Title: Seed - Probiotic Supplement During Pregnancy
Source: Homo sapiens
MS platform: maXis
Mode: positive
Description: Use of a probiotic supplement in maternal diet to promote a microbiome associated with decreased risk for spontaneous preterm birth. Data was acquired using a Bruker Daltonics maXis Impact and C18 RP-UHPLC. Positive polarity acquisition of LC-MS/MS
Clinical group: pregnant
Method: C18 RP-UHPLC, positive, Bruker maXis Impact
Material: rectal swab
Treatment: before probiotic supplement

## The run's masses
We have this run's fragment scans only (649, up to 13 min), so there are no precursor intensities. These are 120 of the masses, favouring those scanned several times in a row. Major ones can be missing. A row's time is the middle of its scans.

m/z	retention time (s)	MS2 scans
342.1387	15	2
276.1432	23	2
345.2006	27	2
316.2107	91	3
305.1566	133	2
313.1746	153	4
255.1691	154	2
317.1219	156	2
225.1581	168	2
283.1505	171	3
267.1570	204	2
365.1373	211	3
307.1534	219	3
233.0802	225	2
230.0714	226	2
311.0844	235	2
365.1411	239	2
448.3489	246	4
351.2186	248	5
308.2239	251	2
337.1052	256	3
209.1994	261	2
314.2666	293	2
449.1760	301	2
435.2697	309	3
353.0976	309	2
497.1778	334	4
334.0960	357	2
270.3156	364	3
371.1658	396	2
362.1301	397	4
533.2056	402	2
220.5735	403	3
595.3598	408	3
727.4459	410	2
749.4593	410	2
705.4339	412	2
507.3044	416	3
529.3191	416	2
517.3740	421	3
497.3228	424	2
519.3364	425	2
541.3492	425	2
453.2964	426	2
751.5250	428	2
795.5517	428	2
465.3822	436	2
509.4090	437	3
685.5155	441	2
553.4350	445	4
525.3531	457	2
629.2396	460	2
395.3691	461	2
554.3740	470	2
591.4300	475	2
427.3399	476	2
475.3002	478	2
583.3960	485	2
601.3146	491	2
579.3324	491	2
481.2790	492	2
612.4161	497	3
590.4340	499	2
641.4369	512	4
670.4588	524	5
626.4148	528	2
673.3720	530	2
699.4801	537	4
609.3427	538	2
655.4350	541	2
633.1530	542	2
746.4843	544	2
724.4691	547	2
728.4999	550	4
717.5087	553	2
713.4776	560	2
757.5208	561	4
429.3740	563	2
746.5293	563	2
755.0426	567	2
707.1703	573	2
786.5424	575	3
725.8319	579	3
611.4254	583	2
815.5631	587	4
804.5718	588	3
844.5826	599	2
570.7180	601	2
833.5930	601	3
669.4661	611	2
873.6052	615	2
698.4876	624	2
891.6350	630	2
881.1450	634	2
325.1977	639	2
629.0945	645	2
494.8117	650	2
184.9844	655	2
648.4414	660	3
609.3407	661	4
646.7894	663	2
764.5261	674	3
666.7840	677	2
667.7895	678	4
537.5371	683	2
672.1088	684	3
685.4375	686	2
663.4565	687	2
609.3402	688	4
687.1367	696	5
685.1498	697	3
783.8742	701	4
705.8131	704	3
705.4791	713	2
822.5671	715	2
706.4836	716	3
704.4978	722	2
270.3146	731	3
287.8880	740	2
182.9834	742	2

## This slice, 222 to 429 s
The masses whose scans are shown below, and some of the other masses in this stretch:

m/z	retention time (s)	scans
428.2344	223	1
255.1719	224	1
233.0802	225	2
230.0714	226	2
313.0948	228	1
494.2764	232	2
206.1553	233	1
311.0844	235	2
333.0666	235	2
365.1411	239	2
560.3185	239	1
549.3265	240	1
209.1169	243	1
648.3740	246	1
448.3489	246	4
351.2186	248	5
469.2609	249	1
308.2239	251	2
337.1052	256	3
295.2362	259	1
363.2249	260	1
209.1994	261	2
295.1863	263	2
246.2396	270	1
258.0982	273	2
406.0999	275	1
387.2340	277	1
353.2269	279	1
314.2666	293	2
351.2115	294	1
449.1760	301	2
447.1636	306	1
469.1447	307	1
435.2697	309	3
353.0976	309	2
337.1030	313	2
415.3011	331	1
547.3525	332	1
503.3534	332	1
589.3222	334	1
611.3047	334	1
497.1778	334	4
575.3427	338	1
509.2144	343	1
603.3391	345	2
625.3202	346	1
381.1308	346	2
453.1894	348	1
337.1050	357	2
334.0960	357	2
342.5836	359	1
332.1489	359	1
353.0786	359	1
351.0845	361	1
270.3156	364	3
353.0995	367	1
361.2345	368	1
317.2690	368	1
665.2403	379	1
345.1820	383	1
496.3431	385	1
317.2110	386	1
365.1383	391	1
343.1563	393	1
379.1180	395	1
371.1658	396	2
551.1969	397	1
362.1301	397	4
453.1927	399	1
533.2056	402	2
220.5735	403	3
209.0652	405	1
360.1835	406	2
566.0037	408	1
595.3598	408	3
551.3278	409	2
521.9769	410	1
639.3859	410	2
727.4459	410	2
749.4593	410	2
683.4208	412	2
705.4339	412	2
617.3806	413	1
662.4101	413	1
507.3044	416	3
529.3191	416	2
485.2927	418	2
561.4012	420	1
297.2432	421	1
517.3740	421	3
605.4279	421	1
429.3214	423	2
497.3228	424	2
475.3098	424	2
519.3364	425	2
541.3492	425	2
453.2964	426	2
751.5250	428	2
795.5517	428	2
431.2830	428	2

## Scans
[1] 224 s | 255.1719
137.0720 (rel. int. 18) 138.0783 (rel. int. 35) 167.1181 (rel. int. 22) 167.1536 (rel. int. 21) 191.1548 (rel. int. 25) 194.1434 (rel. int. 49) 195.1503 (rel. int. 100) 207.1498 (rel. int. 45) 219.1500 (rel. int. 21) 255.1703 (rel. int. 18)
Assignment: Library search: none. No confident formula. Mass differences fit 2 H2O to 219.1500, C2H4O2 to 195.1503, CH2O2 + H2O to 191.1548. By mass alone: 167.1536 C10H19N2+.

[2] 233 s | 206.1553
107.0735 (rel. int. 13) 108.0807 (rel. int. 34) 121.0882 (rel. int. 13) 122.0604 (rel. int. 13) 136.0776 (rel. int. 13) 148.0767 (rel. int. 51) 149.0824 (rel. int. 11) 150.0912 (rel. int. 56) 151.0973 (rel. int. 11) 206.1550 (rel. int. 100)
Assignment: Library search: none. No confident formula. Mass differences fit C4H8 to 150.0912. By mass alone: 108.0807 C7H10N+.

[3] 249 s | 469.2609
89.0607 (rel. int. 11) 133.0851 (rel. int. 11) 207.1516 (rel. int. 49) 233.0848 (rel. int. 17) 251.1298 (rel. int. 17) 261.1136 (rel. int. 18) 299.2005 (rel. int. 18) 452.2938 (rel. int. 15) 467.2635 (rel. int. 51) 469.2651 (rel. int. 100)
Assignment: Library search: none. No confident formula. By mass alone: 89.0607 C4H9O2+.

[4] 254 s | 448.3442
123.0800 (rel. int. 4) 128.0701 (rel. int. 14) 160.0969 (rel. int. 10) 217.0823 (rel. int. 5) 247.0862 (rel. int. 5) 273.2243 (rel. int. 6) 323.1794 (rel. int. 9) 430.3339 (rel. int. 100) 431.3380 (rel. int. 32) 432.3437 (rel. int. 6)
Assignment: Composition C27H46NO4+; not identified further.

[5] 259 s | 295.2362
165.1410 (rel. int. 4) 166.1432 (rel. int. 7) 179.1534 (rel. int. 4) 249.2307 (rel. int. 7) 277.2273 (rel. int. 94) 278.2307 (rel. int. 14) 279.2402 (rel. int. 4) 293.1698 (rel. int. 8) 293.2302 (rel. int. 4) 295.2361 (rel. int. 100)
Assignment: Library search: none. Formula candidates: C17H31N2O2+, score 0.80. Top candidate: [M+H]+ of C17H30N2O2. Assuming C17H31N2O2+: assigned ions: 277.2273 C17H29N2O+, 249.2307 C16H29N2+, 179.1534 C11H19N2+.

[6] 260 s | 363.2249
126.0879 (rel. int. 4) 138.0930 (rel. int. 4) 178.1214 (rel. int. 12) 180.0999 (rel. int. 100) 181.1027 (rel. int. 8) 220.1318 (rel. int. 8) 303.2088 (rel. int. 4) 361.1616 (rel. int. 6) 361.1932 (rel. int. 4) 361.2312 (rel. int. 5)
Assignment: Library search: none. Formula candidates: C15H31N4O6+, score 0.12.

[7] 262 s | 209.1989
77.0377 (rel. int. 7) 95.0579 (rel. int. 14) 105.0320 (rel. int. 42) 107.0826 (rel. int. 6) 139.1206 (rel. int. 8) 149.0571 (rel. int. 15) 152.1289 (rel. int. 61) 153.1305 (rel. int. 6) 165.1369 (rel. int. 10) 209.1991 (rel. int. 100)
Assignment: Likely formula C13H24N2 ([M+H]+, ion C13H25N2+). This scan alone may not settle the call.
Peaks: m/z 77.0377 C6H5+ | m/z 95.0579 C5H7N2+ | m/z 139.1206 C8H15N2+ loss of C5H10 | m/z 165.1369 C10H17N2+ loss of C3H8 | m/z 209.1991 C13H25N2+ (precursor)
Candidates for C13H24N2 [M+H]+, with the chance of each: 2,5-dipentyl-1H-imidazole, CCCCCc1cnc(CCCCC)[nH]1 (19%) | 3,5-dipentyl-1H-pyrazole, CCCCCc1cc(CCCCC)[nH]n1 (7%) | 4,5-dipentyl-1H-imidazole, CCCCCc1nc[nH]c1CCCCC (6%) | something else (68%)

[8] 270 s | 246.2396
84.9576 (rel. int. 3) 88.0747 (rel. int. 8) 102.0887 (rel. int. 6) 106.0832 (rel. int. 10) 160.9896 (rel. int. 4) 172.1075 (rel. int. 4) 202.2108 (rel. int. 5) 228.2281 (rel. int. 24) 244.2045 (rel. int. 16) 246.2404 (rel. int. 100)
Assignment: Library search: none. No confident formula. Mass differences fit H2O to 228.2281. By mass alone: 88.0747 C4H10NO+.

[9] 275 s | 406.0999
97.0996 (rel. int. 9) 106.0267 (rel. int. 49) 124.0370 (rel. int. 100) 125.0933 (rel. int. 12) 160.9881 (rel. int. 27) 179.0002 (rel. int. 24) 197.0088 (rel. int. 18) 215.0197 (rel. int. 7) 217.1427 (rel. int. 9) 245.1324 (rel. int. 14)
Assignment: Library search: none. Formula candidates: C14H21N3O9P+, score 0.12. By mass alone: 97.0996 C7H13+.

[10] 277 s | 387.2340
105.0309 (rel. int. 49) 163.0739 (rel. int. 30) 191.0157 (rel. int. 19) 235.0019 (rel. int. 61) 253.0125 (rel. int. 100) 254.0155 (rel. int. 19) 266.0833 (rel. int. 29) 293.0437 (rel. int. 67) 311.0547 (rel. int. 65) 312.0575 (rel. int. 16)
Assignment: Probably not a sample metabolite as such: calcium adduct ion, CaC18H39N2O2S+.

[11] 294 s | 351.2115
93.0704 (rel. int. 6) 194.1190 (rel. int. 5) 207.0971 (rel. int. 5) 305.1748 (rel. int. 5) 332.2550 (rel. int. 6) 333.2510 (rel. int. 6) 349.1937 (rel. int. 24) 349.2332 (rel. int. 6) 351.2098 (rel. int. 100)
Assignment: Best ion formula, uncertain: C18H32NaO5+. This scan alone may not settle the call.

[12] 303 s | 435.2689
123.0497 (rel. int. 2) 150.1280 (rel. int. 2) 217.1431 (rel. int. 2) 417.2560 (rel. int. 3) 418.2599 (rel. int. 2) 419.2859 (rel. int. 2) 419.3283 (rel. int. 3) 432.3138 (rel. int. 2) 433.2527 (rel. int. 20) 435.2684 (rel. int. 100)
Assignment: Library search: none. Formula candidates: C20H39N2O8+, score 0.28. Mass differences fit H2O to 417.2560. By mass alone: 150.1280 C10H16N+.

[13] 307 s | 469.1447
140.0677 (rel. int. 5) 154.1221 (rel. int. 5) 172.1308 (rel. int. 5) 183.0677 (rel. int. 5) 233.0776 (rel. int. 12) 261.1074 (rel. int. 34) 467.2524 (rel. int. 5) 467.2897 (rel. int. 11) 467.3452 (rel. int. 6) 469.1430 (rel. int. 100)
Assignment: Best ion formula, uncertain: C23H26NaO9+. This ion alone may not settle the call.

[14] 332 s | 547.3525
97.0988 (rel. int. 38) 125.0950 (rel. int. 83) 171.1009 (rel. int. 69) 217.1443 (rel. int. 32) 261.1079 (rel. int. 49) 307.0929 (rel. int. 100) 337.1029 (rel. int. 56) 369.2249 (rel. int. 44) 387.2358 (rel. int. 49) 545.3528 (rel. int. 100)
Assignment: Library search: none. No confident formula. By mass alone: 97.0988 C7H13+.

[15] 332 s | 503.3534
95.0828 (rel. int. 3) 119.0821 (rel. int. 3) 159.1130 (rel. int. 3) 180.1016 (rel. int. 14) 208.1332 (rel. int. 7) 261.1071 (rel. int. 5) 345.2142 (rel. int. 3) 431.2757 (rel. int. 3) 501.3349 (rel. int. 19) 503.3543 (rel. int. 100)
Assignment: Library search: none. Formula candidates: C26H51N2O5S+, score 0.28.

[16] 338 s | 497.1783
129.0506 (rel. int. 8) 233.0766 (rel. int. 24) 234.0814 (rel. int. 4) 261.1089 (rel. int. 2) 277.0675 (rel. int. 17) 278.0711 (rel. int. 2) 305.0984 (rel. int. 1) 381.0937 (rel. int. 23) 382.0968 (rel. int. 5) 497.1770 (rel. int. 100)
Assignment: Likely formula C25H30O9 ([M+Na]+, ion C25H30NaO9+).
Peaks: m/z 129.0506 C4H10NaO3+ | m/z 381.0937 C19H18NaO7+ | m/z 497.1770 C25H30NaO9+ (precursor)

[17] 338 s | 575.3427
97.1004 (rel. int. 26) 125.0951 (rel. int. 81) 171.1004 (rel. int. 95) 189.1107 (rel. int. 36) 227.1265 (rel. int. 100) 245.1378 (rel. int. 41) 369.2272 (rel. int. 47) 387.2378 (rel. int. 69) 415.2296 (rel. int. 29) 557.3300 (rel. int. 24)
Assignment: Best ion formula, uncertain: C29H51O11+.
Peaks: m/z 97.1004 C7H13+ | m/z 125.0951 C8H13O+ | m/z 171.1004 C9H15O3+ | m/z 189.1107 C9H17O4+ | m/z 227.1265 C12H19O4+ | m/z 245.1378 C12H21O5+ | m/z 369.2272 C20H33O6+ | m/z 387.2378 C20H35O7+ | m/z 415.2296 C21H35O8+ | m/z 557.3300 C29H49O10+ loss of H2O

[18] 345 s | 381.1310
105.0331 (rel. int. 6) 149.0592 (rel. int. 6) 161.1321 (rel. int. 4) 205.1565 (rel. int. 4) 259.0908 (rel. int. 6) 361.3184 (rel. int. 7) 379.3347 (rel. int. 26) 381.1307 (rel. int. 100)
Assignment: Composition C20H22NaO6+; not identified further. This scan alone may not settle the call.

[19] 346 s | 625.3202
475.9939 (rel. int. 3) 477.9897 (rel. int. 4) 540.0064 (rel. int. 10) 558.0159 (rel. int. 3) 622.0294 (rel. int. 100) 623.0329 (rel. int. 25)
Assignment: Best ion formula, uncertain: C30H50NaO12+. This ion alone may not settle the call. Some main peaks are unassigned, so the spectrum may be mixed.

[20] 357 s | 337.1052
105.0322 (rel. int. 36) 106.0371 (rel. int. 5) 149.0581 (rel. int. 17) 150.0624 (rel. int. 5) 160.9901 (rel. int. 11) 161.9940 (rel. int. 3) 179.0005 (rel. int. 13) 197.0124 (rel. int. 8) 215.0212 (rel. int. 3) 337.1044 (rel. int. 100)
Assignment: Likely Diethylene glycol dibenzoate, O=C(OCCOCCOC(=O)c1ccccc1)c1ccccc1 (C18H18O5, [M+Na]+).
Peaks: m/z 105.0322 C7H5O+ benzoyl | m/z 149.0581 C9H9O2+ (piece *CCOC(=O)c1ccccc1) | m/z 337.1044 C18H18NaO5+ (precursor)
Candidates for C18H18O5 [M+Na]+, with the chance of each: Diethylene glycol dibenzoate, O=C(OCCOCCOC(=O)c1ccccc1)c1ccccc1 (87%) | something else (13%)

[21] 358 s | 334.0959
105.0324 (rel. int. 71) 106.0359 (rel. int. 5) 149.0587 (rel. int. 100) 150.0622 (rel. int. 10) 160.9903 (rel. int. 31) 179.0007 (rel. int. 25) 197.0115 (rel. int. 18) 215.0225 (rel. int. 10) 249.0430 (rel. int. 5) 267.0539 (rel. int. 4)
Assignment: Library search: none. Formula candidates: C15H17N3O4P+, score 0.10.

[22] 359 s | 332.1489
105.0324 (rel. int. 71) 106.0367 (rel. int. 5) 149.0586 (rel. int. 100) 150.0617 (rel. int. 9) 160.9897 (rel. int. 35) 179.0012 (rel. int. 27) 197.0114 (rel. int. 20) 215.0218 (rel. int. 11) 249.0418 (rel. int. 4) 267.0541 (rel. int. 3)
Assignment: Elutes with scan 20, and the two masses fit one molecule, C18H18O5, as [M+Na]+ there and [M+NH4]+ here. Likely Diethylene glycol dibenzoate, O=C(OCCOCCOC(=O)c1ccccc1)c1ccccc1 (C18H18O5, [M+NH4]+).
Peaks: m/z 105.0324 C7H5O+ benzoyl | m/z 149.0586 C9H9O2+ (piece *CCOC(=O)c1ccccc1)
Candidates for C18H18O5 [M+NH4]+, with the chance of each: Diethylene glycol dibenzoate, O=C(OCCOCCOC(=O)c1ccccc1)c1ccccc1 (85%) | something else (15%)

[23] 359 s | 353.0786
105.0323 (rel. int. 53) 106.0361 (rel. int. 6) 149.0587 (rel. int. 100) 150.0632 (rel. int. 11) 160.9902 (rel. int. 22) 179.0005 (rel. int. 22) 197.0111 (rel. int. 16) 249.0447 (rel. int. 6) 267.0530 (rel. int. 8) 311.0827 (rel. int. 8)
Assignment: Appears at about the same time as scan 20, and the two masses fit one molecule, C18H18O5, as [M+Na]+ there and [M+K]+ here. Likely Diethylene glycol dibenzoate, O=C(OCCOCCOC(=O)c1ccccc1)c1ccccc1 (C18H18O5, [M+K]+).
Peaks: m/z 105.0323 C7H5O+ benzoyl | m/z 149.0587 C9H9O2+ (piece *CCOC(=O)c1ccccc1)
Candidates for C18H18O5 [M+K]+, with the chance of each: Diethylene glycol dibenzoate, O=C(OCCOCCOC(=O)c1ccccc1)c1ccccc1 (87%) | something else (13%)

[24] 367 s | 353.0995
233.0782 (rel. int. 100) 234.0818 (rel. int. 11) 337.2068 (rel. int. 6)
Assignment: Likely formula C18H18O6 ([M+Na]+, ion C18H18NaO6+).
Candidates for C18H18O6 [M+Na]+, with the chance of each: O=C(OCCOCCOC(=O)c1ccccc1O)c1ccccc1 (in silico) (22%) | something else (78%)

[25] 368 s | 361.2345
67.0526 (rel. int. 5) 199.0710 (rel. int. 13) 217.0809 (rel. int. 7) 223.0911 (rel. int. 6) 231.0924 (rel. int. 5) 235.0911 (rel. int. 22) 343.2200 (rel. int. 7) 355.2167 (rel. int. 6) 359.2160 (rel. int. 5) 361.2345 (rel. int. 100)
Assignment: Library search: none. Formula candidates: C20H34NaO4+, score 0.31. Mass differences fit H2O to 343.2200.

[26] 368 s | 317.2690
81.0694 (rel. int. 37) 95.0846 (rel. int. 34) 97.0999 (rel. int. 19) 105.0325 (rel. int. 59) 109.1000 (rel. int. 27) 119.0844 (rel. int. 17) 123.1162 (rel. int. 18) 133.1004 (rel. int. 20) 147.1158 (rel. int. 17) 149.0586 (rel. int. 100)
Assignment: Composition C18H37O4+; not identified further. Likely class: Fatty Acyls.
Peaks: m/z 81.0694 C6H9+ | m/z 95.0846 C7H11+ | m/z 97.0999 C7H13+ | m/z 109.1000 C8H13+ | m/z 119.0844 C9H11+ | m/z 123.1162 C9H15+ | m/z 133.1004 C10H13+ | m/z 147.1158 C11H15+

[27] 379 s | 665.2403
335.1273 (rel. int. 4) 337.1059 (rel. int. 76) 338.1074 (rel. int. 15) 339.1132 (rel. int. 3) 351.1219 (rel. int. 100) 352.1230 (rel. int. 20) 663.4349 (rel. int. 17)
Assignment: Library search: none. Formula candidates: C32H41O15+, score 0.19; C39H37O10+, score 0.11.

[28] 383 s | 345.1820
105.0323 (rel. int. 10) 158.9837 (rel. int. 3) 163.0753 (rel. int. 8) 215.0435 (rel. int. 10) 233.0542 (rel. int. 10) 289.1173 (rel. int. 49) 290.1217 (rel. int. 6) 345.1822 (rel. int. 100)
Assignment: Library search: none. Formula candidates: C19H25N2O4+, score 0.65. Top candidate: [M+H]+ of C19H24N2O4. Assuming C19H25N2O4+: peaks explained: 289.1173 C15H17N2O4+, 233.0542 C11H9N2O4+, 215.0435 C11H7N2O3+, 163.0753 C10H11O2+, 105.0323 C7H5O+. Mass differences fit C4H8 to 289.1173.

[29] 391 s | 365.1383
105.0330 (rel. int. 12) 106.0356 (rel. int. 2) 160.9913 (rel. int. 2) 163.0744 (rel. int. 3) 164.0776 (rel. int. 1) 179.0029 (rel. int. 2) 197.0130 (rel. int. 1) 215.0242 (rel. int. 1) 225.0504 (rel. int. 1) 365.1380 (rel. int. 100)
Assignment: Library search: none. Formula candidates: C14H25N2O7S+, score 0.08.

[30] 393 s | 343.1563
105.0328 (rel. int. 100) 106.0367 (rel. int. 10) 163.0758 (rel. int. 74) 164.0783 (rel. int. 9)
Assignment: [M+H]+ of C20H22O5; best candidate, uncertain: Di(propylene glycol) dibenzoate, CC(COCC(C)OC(=O)c1ccccc1)OC(=O)c1ccccc1.
Peaks: m/z 105.0328 C7H5O+ | m/z 163.0758 C10H11O2+
Candidates for C20H22O5 [M+H]+, with the chance of each: Di(propylene glycol) dibenzoate, CC(COCC(C)OC(=O)c1ccccc1)OC(=O)c1ccccc1 (60%) | 2-(2-benzoyloxypropoxy)propyl benzoate, CC(COC(=O)c1ccccc1)OCC(C)OC(=O)c1ccccc1 (11%) | 3-(3-benzoyloxypropoxy)propyl benzoate, O=C(OCCCOCCCOC(=O)c1ccccc1)c1ccccc1 (10%) | 2-(1-benzoyloxypropan-2-yloxy)propyl benzoate, CC(COC(=O)c1ccccc1)OC(C)COC(=O)c1ccccc1 (9%) | something else (10%)

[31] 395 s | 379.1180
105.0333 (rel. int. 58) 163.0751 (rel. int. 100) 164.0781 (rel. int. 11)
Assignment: Likely formula C20H20O6 ([M+Na]+, ion C20H20NaO6+).
Peaks: m/z 105.0333 C7H5O+ | m/z 163.0751 C10H11O2+
Candidates for C20H20O6 [M+Na]+, with the chance of each: CC(COC(=O)C(C)OC(=O)c1ccccc1)OC(=O)c1ccccc1 (in silico) (6%) | CC(COC(=O)c1ccccc1)OC(=O)C(C)OC(=O)c1ccccc1 (in silico) (4%) | something else (90%)

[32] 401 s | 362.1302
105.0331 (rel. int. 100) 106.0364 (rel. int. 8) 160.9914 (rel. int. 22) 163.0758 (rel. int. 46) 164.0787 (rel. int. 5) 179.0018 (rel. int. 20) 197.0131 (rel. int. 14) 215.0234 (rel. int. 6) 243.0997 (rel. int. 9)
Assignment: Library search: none. No confident formula.

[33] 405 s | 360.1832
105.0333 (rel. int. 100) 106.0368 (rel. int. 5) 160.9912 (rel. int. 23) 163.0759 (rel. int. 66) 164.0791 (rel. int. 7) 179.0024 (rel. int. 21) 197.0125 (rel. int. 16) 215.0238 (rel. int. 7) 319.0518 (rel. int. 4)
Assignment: Best ion formula, uncertain: C20H26NO5+. This ion alone may not settle the call.
Peaks: m/z 105.0333 C7H5O+ | m/z 163.0759 C10H11O2+

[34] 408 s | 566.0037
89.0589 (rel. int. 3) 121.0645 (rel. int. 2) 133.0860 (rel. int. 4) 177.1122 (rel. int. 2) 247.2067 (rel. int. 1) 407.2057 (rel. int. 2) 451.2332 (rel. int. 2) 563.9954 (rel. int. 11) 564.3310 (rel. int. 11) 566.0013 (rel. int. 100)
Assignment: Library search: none. No confident formula. By mass alone: 89.0589 C4H9O2+.

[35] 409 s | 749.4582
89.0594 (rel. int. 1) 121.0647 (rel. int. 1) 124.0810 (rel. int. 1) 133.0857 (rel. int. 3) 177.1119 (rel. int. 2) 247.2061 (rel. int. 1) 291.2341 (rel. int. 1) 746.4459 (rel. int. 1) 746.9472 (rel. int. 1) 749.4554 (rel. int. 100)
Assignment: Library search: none. No confident formula. By mass alone: 89.0594 C4H9O2+.

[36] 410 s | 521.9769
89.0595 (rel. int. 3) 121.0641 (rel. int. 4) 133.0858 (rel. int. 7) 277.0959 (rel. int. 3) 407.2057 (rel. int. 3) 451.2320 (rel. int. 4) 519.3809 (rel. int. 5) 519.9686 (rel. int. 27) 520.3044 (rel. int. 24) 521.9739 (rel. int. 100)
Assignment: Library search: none. No confident formula. By mass alone: 89.0595 C4H9O2+.

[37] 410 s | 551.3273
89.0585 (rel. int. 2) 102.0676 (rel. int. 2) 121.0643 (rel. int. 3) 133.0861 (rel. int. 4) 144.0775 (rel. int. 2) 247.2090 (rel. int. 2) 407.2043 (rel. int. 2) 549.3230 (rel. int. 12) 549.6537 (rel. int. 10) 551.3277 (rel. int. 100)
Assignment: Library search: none. No confident formula. By mass alone: 89.0585 C4H9O2+.

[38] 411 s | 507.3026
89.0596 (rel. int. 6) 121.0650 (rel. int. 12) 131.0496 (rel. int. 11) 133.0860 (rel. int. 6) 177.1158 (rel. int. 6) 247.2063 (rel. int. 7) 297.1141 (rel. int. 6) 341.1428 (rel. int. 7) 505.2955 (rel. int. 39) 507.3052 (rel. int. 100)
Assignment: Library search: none. No confident formula. By mass alone: 89.0596 C4H9O2+.

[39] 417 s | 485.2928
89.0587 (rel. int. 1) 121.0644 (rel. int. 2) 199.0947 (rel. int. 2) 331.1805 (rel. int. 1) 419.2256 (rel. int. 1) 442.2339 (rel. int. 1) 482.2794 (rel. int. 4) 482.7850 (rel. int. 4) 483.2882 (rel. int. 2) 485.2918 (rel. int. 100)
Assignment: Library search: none. No confident formula. By mass alone: 89.0587 C4H9O2+.

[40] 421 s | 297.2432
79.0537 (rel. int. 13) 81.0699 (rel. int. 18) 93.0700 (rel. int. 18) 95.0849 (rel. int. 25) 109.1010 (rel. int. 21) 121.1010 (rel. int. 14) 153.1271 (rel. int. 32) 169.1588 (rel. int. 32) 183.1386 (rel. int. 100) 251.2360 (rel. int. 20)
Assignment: Best ion formula, uncertain: C18H33O3+.
Peaks: m/z 79.0537 C6H7+ | m/z 81.0699 C6H9+ | m/z 93.0700 C7H9+ | m/z 95.0849 C7H11+ | m/z 109.1010 C8H13+ | m/z 121.1010 C9H13+ | m/z 153.1271 C10H17O+ | m/z 169.1588 C11H21O+ | m/z 251.2360 C17H31O+ loss of CH2O2

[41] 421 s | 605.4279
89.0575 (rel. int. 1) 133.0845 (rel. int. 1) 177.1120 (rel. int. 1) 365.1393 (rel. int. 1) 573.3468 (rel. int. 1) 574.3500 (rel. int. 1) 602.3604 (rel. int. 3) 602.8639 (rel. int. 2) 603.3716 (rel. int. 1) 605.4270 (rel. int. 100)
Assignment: Best ion formula, uncertain: C32H61O10+. This ion alone may not settle the call.

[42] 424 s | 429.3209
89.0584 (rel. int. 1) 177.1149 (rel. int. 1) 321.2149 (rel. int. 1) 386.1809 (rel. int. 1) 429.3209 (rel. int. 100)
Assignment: Composition C24H45O6+; not identified further. This scan alone may not settle the call.

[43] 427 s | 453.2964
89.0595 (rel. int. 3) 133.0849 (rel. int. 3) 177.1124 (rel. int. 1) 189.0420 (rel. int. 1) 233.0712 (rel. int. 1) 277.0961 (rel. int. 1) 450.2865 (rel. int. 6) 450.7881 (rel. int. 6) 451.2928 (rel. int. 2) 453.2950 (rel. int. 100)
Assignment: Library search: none. No confident formula. By mass alone: 89.0595 C4H9O2+.

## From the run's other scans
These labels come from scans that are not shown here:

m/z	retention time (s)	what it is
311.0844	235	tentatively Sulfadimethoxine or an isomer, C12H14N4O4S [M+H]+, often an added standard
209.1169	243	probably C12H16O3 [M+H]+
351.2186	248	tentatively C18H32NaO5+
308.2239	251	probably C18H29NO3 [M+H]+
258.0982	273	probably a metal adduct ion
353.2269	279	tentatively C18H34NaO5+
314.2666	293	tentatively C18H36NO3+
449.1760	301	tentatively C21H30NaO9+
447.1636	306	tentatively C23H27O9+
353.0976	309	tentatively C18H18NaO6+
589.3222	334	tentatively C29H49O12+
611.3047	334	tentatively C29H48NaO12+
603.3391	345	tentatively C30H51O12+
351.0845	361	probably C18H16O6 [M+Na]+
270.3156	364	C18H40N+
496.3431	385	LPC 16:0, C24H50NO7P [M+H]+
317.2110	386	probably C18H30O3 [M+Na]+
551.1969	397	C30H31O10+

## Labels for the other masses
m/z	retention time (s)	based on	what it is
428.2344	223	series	probably a PEG-type polymer or detergent, one of a series 44.026 Da apart in neutral mass
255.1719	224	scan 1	unknown
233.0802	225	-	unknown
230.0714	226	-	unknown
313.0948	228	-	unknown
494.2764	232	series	probably a PEG-type polymer or detergent, one of a series 44.026 Da apart in neutral mass
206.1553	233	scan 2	unknown
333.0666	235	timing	probably [M+Na]+ of the molecule that gives 311.0844 (tentatively Sulfadimethoxine or an isomer), often an added standard
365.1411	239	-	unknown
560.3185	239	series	probably a PEG-type polymer or detergent, one of a series 44.026 Da apart in neutral mass
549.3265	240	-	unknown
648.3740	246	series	probably a PEG-type polymer or detergent, one of a series 44.026 Da apart in neutral mass
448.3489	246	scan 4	probably C27H46NO4+
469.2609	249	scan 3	unknown
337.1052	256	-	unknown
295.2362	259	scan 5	unknown
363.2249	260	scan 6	unknown
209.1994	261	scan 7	probably C13H24N2 [M+H]+
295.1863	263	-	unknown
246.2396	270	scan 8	unknown
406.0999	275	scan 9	unknown
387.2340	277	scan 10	probably a calcium adduct ion
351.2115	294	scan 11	tentatively C18H32NaO5+
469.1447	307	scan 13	tentatively C23H26NaO9+
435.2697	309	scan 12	unknown
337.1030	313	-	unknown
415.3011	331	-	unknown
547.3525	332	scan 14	unknown
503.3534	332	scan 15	unknown
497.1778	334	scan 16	probably C25H30O9 [M+Na]+
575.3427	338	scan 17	tentatively C29H51O11+
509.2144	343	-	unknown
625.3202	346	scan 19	tentatively C30H50NaO12+ (the spectrum may be mixed)
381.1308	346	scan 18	probably C20H22NaO6+
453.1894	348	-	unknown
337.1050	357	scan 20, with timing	probably [M+Na]+ of the molecule that gives 332.1489 (likely Diethylene glycol dibenzoate), usually a lab contaminant
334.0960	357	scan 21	unknown
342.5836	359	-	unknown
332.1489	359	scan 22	likely Diethylene glycol dibenzoate, C18H18O5 [M+NH4]+, usually a lab contaminant
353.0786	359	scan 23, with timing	probably [M+K]+ of the molecule that gives 332.1489 (likely Diethylene glycol dibenzoate), usually a lab contaminant
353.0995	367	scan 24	probably C18H18O6 [M+Na]+
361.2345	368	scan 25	unknown
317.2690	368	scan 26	C18H37O4+
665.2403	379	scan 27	unknown
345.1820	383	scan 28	unknown
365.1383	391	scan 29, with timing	probably [M+Na]+ of the molecule that gives 343.1563 (tentatively Di(propylene glycol) dibenzoate), usually a lab contaminant
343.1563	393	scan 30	tentatively Di(propylene glycol) dibenzoate, C20H22O5 [M+H]+, usually a lab contaminant
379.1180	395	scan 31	probably C20H20O6 [M+Na]+
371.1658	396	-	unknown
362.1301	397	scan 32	unknown
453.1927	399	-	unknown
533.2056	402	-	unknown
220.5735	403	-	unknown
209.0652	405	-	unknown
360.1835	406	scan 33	tentatively C20H26NO5+
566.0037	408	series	probably a PEG-type polymer or detergent, one of a series 44.026 Da apart in neutral mass
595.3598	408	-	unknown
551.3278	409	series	probably a PEG-type polymer or detergent, one of a series 44.026 Da apart in neutral mass
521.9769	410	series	probably a PEG-type polymer or detergent, one of a series 44.026 Da apart in neutral mass
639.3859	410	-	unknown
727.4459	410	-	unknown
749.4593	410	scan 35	unknown
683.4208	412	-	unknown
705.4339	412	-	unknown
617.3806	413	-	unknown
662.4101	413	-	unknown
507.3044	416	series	probably a PEG-type polymer or detergent, one of a series 44.026 Da apart in neutral mass
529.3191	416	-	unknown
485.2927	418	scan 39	unknown
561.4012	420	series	probably a PEG-type polymer or detergent, one of a series 44.026 Da apart in neutral mass
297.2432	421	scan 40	tentatively C18H33O3+
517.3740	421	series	probably a PEG-type polymer or detergent, one of a series 44.026 Da apart in neutral mass
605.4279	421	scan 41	tentatively C32H61O10+, in a PEG-type series, so probably a contaminant
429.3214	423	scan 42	probably C24H45O6+, in a PEG-type series, so probably a contaminant
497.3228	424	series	probably a PEG-type polymer or detergent, one of a series 44.026 Da apart in neutral mass
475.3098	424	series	probably a PEG-type polymer or detergent, one of a series 44.026 Da apart in neutral mass
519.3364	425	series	probably a PEG-type polymer or detergent, one of a series 44.026 Da apart in neutral mass
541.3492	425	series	probably a PEG-type polymer or detergent, one of a series 44.026 Da apart in neutral mass
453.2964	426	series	probably a PEG-type polymer or detergent, one of a series 44.026 Da apart in neutral mass
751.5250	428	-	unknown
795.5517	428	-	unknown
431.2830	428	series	probably a PEG-type polymer or detergent, one of a series 44.026 Da apart in neutral mass

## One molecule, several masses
- At 235 s, 2 masses probably come from one molecule, tentatively Sulfadimethoxine or an isomer (C12H14N4O4S), often an added standard: 311.0844 [M+H]+ and 333.0666 [M+Na]+.
- At 359 s, 3 masses probably come from one molecule, likely Diethylene glycol dibenzoate (C18H18O5), usually a lab contaminant: 332.1489 [M+NH4]+, 337.1050 [M+Na]+ and 353.0786 [M+K]+.
- At 393 s, 2 masses probably come from one molecule, tentatively Di(propylene glycol) dibenzoate (C20H22O5), usually a lab contaminant: 343.1563 [M+H]+ and 365.1383 [M+Na]+.